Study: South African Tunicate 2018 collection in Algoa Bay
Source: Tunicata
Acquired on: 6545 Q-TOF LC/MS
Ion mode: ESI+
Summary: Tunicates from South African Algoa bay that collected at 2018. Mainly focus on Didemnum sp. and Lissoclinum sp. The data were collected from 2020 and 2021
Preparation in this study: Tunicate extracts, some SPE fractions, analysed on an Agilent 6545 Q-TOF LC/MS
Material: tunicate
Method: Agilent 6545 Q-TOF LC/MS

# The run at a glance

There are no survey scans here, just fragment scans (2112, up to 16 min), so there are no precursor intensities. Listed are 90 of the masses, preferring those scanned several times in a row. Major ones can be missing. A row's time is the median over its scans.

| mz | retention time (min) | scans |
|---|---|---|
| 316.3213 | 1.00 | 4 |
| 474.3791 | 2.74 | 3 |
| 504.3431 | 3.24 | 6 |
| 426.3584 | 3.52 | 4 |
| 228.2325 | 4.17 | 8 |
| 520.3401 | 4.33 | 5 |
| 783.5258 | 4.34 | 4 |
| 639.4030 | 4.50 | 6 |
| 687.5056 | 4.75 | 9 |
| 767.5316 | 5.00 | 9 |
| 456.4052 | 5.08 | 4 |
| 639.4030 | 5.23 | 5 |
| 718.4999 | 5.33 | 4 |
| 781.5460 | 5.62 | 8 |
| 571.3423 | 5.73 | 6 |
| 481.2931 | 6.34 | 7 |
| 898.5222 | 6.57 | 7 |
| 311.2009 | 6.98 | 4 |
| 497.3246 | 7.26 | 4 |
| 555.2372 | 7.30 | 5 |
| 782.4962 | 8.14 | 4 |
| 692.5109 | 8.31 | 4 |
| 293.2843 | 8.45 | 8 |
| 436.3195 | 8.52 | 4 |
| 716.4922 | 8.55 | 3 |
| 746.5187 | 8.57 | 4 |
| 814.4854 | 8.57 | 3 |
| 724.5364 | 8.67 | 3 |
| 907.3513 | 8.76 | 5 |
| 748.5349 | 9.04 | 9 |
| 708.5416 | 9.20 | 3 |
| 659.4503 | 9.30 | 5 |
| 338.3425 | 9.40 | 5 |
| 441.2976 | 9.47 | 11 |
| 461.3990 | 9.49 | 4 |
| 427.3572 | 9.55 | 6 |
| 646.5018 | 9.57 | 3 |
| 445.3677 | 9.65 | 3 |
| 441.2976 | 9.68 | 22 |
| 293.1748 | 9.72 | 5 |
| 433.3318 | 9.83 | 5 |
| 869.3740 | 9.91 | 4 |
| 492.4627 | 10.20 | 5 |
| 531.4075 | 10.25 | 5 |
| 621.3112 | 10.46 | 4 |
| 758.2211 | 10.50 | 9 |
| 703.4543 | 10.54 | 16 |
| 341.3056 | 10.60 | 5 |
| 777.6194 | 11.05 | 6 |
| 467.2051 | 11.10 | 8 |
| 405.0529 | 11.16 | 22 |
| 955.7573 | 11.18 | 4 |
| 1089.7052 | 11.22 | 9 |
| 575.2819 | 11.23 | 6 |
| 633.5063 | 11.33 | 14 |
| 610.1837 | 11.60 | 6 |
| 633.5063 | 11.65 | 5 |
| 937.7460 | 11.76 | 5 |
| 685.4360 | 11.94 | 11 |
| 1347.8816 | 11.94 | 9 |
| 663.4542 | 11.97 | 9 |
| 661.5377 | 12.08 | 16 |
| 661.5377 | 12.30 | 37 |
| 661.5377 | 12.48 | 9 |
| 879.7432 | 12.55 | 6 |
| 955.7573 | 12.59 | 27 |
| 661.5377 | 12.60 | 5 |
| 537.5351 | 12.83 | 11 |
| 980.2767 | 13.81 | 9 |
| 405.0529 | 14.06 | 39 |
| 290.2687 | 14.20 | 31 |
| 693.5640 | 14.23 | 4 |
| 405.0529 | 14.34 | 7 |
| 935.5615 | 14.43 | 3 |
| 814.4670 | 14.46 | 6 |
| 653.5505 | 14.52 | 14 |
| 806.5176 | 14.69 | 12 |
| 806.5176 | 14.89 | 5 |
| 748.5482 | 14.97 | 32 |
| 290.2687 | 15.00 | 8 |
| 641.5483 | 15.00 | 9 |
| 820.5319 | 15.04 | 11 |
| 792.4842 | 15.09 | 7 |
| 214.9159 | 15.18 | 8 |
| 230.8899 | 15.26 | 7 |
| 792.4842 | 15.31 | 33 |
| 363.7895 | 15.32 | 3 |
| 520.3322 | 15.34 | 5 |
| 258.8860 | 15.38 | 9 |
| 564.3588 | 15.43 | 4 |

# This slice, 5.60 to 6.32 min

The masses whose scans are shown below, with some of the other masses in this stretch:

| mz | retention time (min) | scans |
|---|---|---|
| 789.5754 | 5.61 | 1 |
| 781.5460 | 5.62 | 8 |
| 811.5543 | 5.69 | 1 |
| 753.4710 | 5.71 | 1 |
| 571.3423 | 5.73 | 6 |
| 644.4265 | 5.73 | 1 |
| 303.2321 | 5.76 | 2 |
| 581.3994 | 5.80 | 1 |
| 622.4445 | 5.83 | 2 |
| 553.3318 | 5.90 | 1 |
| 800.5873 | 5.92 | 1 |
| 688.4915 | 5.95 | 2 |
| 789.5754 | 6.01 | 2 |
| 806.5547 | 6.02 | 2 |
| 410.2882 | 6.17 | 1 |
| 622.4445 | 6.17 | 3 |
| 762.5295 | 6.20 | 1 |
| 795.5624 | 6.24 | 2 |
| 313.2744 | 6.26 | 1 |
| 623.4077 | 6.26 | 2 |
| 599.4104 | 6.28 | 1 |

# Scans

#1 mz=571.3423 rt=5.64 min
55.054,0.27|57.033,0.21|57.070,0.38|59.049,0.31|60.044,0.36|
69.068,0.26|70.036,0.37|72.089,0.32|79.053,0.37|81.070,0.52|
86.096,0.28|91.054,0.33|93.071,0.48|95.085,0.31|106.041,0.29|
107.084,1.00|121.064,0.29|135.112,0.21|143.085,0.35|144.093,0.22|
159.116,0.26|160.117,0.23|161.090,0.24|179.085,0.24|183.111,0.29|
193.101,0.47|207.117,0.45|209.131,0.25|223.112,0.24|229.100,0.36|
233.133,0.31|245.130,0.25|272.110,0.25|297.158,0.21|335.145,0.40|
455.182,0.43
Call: By mass alone: 143.085 C11H11+, 95.085 C7H11+, 91.054 C7H7+, 86.096 C5H12N+, 81.070 C6H9+, 79.053 C6H7+, 60.044 C2H6NO+, 59.049 C3H7O+, 57.070 C4H9+, 57.033 C3H5O+, 55.054 C4H7+. No confident formula. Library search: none.

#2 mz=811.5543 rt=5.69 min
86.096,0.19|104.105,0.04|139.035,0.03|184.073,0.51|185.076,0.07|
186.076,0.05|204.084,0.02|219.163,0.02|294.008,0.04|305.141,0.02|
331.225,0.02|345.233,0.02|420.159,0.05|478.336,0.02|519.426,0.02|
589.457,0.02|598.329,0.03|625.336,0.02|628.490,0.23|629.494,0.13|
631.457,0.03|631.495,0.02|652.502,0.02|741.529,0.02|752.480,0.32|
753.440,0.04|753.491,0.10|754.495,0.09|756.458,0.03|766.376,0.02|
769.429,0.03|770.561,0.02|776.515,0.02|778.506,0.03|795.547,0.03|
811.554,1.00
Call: Tentative composition C42H81N2NaO9P+.
Assigned peaks:
m/z 86.096 C5H12N+
m/z 139.035 C2H7N2O5+
m/z 631.495 C36H69N2NaO3P+ (C6H12O6 lost)
m/z 752.480 C39H72NNaO9P+ (C3H9N lost)
m/z 753.491 C39H73NNaO9P+•
m/z 754.495 C39H74NNaO9P+ (C3H7N lost)
m/z 811.554 precursor

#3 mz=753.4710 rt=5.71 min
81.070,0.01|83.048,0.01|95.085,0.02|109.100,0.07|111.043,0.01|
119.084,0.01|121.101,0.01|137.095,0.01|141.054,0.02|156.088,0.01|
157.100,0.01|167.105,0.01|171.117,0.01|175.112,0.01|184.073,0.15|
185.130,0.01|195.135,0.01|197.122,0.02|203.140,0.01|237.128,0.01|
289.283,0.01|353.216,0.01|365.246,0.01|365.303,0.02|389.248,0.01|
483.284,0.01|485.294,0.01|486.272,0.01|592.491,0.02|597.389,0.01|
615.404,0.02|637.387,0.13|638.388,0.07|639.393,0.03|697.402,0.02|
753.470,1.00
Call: By mass alone: 171.117 C13H15+, 157.100 C12H13+, 121.101 C9H13+, 109.100 C8H13+, 95.085 C7H11+, 81.070 C6H9+. No confident formula. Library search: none.

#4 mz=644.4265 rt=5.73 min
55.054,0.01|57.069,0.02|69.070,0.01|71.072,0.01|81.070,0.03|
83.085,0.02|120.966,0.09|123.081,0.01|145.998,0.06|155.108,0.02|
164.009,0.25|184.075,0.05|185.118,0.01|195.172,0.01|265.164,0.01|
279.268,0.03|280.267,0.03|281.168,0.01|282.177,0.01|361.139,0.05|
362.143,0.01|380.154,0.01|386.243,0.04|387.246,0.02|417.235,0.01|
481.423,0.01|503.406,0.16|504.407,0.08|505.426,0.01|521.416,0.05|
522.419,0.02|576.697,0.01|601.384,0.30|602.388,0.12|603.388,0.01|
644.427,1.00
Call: Ion formula C32H64NNaO8P+; adduct and structure open. Likely class: Glycerophospholipids.
Assigned peaks:
m/z 57.069 C4H9+
m/z 81.070 C6H9+
m/z 83.085 C6H11+
m/z 123.081 C8H11O+
m/z 145.998 C2H6NNaO3P+
m/z 164.009 C2H8NNaO4P+
m/z 185.118 C10H17O3+
m/z 279.268 C19H35O+
m/z 361.139 C14H27NaO7P+
m/z 386.243 C18H38NNaO4P+
m/z 503.406 C30H56NaO4+ (C2H8NO4P lost)
m/z 521.416 C30H58NaO5+ (C2H6NO3P lost)
m/z 601.384 C30H59NaO8P+ (C2H5N lost)
m/z 644.427 precursor

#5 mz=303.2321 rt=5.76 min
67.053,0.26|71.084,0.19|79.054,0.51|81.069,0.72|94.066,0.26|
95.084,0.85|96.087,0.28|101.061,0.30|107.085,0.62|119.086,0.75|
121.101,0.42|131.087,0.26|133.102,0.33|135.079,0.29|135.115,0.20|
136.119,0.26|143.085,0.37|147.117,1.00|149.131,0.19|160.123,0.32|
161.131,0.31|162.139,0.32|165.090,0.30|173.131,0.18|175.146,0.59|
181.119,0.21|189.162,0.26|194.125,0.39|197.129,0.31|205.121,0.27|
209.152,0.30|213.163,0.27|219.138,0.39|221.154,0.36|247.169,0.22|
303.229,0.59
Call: Mass differences fit C4H8 to 247.169. By mass alone: 147.117 C11H15+, 143.085 C11H11+, 133.102 C10H13+, 121.101 C9H13+, 119.086 C9H11+, 107.085 C8H11+, 94.066 C6H8N+, 81.069 C6H9+, 79.054 C6H7+. No confident formula. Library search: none.

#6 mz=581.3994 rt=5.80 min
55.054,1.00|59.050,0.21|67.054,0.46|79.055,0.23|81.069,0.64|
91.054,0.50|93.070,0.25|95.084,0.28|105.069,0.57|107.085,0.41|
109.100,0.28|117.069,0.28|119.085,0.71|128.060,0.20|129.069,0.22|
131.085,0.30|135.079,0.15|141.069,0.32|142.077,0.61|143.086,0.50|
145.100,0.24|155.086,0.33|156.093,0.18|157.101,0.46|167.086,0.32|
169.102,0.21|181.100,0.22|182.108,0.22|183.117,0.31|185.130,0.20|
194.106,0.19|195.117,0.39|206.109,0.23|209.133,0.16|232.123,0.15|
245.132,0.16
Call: By mass alone: 169.102 C13H13+, 157.101 C12H13+, 145.100 C11H13+, 143.086 C11H11+, 141.069 C11H9+, 131.085 C10H11+, 129.069 C10H9+, 119.085 C9H11+, 107.085 C8H11+, 93.070 C7H9+, 91.054 C7H7+, 79.055 C6H7+, 67.054 C5H7+, 59.050 C3H7O+, 55.054 C4H7+. No confident formula. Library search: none.

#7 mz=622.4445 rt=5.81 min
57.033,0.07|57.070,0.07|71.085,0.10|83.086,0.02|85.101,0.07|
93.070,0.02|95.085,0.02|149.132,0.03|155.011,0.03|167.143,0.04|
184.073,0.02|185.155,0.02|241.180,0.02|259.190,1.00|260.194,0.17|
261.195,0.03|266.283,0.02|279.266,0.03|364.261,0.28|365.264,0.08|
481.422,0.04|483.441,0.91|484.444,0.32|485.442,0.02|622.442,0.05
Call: Tentatively the lipid PE O-27:1;O (C32H64NO8P, [M+H]+).
Assigned peaks:
m/z 57.033 C3H5O+
m/z 57.070 C4H9+
m/z 71.085 C5H11+
m/z 85.101 C6H13+
m/z 259.190 C14H27O4+
m/z 364.261 C18H39NO4P+
m/z 483.441 C30H59O4+ (C2H6NO4P lost)
m/z 622.442 precursor

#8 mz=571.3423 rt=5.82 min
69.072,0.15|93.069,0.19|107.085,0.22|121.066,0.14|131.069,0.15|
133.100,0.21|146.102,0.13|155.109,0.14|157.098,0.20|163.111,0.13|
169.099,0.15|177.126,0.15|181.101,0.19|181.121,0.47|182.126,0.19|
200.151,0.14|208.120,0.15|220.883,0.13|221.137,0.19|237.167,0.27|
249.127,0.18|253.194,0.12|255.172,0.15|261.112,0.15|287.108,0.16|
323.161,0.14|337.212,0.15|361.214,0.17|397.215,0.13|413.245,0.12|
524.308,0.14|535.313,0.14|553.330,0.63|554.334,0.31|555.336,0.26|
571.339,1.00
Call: Mass differences fit H2O to 553.330. By mass alone: 107.085 C8H11+. No confident formula. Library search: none.

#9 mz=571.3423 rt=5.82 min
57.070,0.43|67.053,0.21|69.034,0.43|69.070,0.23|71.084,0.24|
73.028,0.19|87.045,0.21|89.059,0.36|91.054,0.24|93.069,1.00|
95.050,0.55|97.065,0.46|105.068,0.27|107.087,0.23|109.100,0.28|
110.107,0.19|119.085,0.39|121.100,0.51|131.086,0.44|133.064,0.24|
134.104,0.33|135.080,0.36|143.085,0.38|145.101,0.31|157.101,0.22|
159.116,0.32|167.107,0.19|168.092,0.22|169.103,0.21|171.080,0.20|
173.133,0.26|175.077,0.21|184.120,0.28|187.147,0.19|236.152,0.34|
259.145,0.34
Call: By mass alone: 173.133 C13H17+, 159.116 C12H15+, 157.101 C12H13+, 145.101 C11H13+, 143.085 C11H11+, 119.085 C9H11+, 97.065 C6H9O+, 95.050 C6H7O+, 93.069 C7H9+, 91.054 C7H7+, 89.059 C4H9O2+, 87.045 C4H7O2+, 73.028 C3H5O2+, 69.070 C5H9+, 69.034 C4H5O+, 57.070 C4H9+. No confident formula. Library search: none.

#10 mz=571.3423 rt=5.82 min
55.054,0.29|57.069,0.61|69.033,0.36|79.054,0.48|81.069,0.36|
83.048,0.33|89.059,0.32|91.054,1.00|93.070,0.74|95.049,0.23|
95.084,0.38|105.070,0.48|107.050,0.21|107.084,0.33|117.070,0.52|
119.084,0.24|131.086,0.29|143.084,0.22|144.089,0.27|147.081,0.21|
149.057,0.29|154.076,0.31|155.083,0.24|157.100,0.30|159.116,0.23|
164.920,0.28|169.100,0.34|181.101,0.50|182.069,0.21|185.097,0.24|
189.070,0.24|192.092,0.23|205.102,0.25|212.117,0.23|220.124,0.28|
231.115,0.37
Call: By mass alone: 169.100 C13H13+, 131.086 C10H11+, 117.070 C9H9+, 105.070 C8H9+, 93.070 C7H9+, 91.054 C7H7+, 89.059 C4H9O2+, 79.054 C6H7+, 55.054 C4H7+. No confident formula. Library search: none.

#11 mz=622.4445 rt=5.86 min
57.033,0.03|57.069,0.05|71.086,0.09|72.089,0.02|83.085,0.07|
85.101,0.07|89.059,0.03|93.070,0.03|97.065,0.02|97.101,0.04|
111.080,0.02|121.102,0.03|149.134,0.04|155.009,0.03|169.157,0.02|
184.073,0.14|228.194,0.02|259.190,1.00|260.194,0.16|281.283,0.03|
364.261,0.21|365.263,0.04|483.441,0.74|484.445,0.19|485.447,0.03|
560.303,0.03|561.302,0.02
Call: Tentatively the lipid PE O-27:1;O (C32H64NO8P, [M+H]+).
Assigned peaks:
m/z 57.069 C4H9+
m/z 71.086 C5H11+
m/z 83.085 C6H11+
m/z 85.101 C6H13+
m/z 97.101 C7H13+
m/z 184.073 C5H15NO4P+
m/z 259.190 C14H27O4+
m/z 364.261 C18H39NO4P+
m/z 483.441 C30H59O4+ (C2H6NO4P lost)

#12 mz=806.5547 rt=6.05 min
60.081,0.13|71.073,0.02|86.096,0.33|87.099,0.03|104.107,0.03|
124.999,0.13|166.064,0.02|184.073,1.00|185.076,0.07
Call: Ion formula C42H81NO11P+; adduct and structure open. Likely class: Glycerophospholipids.
Assigned peaks:
m/z 60.081 C3H10N+
m/z 86.096 C5H12N+
m/z 124.999 C2H6O4P+
m/z 184.073 C5H15NO4P+

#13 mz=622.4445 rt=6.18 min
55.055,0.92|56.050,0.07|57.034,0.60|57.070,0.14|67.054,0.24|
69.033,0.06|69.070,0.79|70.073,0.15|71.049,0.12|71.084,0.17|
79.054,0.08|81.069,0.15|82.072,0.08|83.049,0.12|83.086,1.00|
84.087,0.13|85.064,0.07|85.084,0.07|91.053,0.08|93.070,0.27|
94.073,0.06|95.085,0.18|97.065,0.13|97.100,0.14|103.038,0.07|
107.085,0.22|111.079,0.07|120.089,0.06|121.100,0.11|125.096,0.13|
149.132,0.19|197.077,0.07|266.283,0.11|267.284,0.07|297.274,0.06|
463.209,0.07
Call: Tentatively the lipid PE O-27:1;O (C32H64NO8P, [M+H]+). This scan alone may not settle the call.
Assigned peaks:
m/z 55.055 C4H7+
m/z 56.050 C3H6N+
m/z 57.034 C3H5O+
m/z 57.070 C4H9+
m/z 67.054 C5H7+
m/z 69.033 C4H5O+
m/z 69.070 C5H9+
m/z 71.049 C4H7O+
m/z 79.054 C6H7+
m/z 81.069 C6H9+
m/z 83.049 C5H7O+
m/z 83.086 C6H11+
m/z 85.064 C5H9O+
m/z 93.070 C7H9+
m/z 95.085 C7H11+
m/z 97.065 C6H9O+
m/z 97.100 C7H13+
m/z 107.085 C8H11+
m/z 125.096 C8H13O+
m/z 149.132 C11H17+
m/z 266.283 C18H36N+

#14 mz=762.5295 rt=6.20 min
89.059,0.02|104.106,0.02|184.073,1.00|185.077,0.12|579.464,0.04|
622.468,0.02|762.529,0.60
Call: Tentatively the lipid PS 34:1 (C40H76NO10P, [M+H]+).
Assigned peaks:
m/z 184.073 C5H15NO4P+
m/z 762.529 precursor

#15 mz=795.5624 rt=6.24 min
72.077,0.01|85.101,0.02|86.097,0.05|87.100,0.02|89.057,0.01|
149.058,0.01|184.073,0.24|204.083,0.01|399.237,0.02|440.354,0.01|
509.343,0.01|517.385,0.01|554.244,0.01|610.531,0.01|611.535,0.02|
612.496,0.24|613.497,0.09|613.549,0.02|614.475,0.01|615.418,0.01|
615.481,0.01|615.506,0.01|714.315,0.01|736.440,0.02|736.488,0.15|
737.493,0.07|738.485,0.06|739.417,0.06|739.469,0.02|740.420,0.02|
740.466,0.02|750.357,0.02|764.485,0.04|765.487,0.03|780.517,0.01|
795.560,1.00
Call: Likely the lipid PC 36:6 (C44H76NO8P, [M+NH4]+).
Assigned peaks:
m/z 85.101 C6H13+
m/z 86.097 C5H12N+
m/z 184.073 C5H15NO4P+
m/z 440.354 C29H46NO2+
m/z 610.531 C37H73NO3P+ (C7H7NO5 lost)
m/z 611.535 C36H71N2O5+ (C8H9O3P lost)
m/z 736.488 C41H71NO8P+ (C3H9N lost)
m/z 795.560 precursor

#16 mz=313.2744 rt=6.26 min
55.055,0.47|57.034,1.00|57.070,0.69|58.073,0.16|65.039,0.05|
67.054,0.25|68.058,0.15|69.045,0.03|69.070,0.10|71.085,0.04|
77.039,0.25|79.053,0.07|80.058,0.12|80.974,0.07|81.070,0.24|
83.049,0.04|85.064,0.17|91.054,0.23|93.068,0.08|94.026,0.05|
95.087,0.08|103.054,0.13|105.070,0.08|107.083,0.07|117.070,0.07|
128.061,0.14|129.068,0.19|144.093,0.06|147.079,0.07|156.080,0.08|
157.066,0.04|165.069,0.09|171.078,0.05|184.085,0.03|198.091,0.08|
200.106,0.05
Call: Ion formula C19H37O3+; adduct and structure open.
Ranked candidates for C19H36O3 [M+H]+:
Glycidyl Palmitate, CCCCCCCCCCCCCCCC(=O)OCC1CO1, p=9%
something else, p=91%
Assigned peaks:
m/z 55.055 C4H7+
m/z 57.034 C3H5O+
m/z 57.070 C4H9+
m/z 65.039 C5H5+
m/z 67.054 C5H7+
m/z 69.070 C5H9+
m/z 77.039 C6H5+
m/z 79.053 C6H7+
m/z 81.070 C6H9+
m/z 85.064 C5H9O+
m/z 91.054 C7H7+
m/z 103.054 C8H7+
m/z 105.070 C8H9+
m/z 117.070 C9H9+

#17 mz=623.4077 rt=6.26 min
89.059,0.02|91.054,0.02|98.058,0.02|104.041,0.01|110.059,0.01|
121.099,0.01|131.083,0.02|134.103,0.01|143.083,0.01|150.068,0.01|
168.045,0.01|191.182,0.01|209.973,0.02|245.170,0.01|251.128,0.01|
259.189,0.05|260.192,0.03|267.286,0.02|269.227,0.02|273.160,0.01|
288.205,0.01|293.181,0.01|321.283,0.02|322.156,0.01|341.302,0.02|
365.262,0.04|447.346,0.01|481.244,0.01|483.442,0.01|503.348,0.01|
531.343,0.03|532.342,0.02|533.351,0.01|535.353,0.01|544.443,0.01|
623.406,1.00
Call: Mass differences fit C3H9NO2 to 532.342. By mass alone: 91.054 C7H7+, 89.059 C4H9O2+. No confident formula. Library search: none.

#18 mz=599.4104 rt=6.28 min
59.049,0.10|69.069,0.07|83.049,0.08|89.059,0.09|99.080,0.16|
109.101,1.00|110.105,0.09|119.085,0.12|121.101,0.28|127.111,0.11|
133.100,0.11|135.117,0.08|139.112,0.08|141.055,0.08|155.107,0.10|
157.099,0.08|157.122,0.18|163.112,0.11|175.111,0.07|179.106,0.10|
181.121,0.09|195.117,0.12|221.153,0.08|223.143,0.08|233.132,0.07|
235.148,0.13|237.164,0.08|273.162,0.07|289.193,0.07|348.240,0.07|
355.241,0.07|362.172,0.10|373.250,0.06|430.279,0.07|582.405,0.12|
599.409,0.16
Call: Tentative composition C40H55O4+. Likely class: Prenol lipids.
Assigned peaks:
m/z 59.049 C3H7O+
m/z 69.069 C5H9+
m/z 83.049 C5H7O+
m/z 99.080 C6H11O+
m/z 109.101 C8H13+
m/z 119.085 C9H11+
m/z 121.101 C9H13+
m/z 127.111 C8H15O+
m/z 135.117 C10H15+
m/z 139.112 C9H15O+
m/z 141.055 C7H9O3+
m/z 155.107 C9H15O2+
m/z 157.122 C9H17O2+
m/z 163.112 C11H15O+
m/z 175.111 C12H15O+
m/z 179.106 C11H15O2+
m/z 195.117 C15H15+
m/z 221.153 C14H21O2+
m/z 233.132 C18H17+
m/z 235.148 C18H19+
m/z 237.164 C18H21+
m/z 273.162 C21H21+
m/z 355.241 C27H31+
m/z 582.405 C40H54O3+•
m/z 599.409 precursor

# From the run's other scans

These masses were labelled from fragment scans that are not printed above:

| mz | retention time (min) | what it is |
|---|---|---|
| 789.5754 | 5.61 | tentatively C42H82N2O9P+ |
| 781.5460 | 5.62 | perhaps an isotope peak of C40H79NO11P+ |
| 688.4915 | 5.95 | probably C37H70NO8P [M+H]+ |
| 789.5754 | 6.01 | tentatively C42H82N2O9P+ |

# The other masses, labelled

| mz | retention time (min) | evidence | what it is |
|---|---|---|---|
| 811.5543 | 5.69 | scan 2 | tentatively C42H81N2NaO9P+ |
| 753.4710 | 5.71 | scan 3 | unknown |
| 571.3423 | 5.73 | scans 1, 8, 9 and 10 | unknown |
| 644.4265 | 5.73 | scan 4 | C32H64NNaO8P+ |
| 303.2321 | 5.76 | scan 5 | unknown |
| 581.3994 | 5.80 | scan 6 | unknown |
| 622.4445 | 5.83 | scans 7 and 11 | tentatively PE O-27:1;O, C32H64NO8P [M+H]+ |
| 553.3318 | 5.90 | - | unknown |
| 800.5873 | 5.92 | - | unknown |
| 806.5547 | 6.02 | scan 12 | C42H81NO11P+ |
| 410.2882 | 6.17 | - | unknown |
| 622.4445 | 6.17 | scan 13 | tentatively PE O-27:1;O, C32H64NO8P [M+H]+ |
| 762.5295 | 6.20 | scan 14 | tentatively PS 34:1, C40H76NO10P [M+H]+ |
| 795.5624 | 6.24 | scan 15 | likely PC 36:6, C44H76NO8P [M+NH4]+ |
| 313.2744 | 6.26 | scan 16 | C19H37O3+ |
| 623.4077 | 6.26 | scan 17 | unknown |
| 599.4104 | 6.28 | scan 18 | tentatively C40H55O4+ |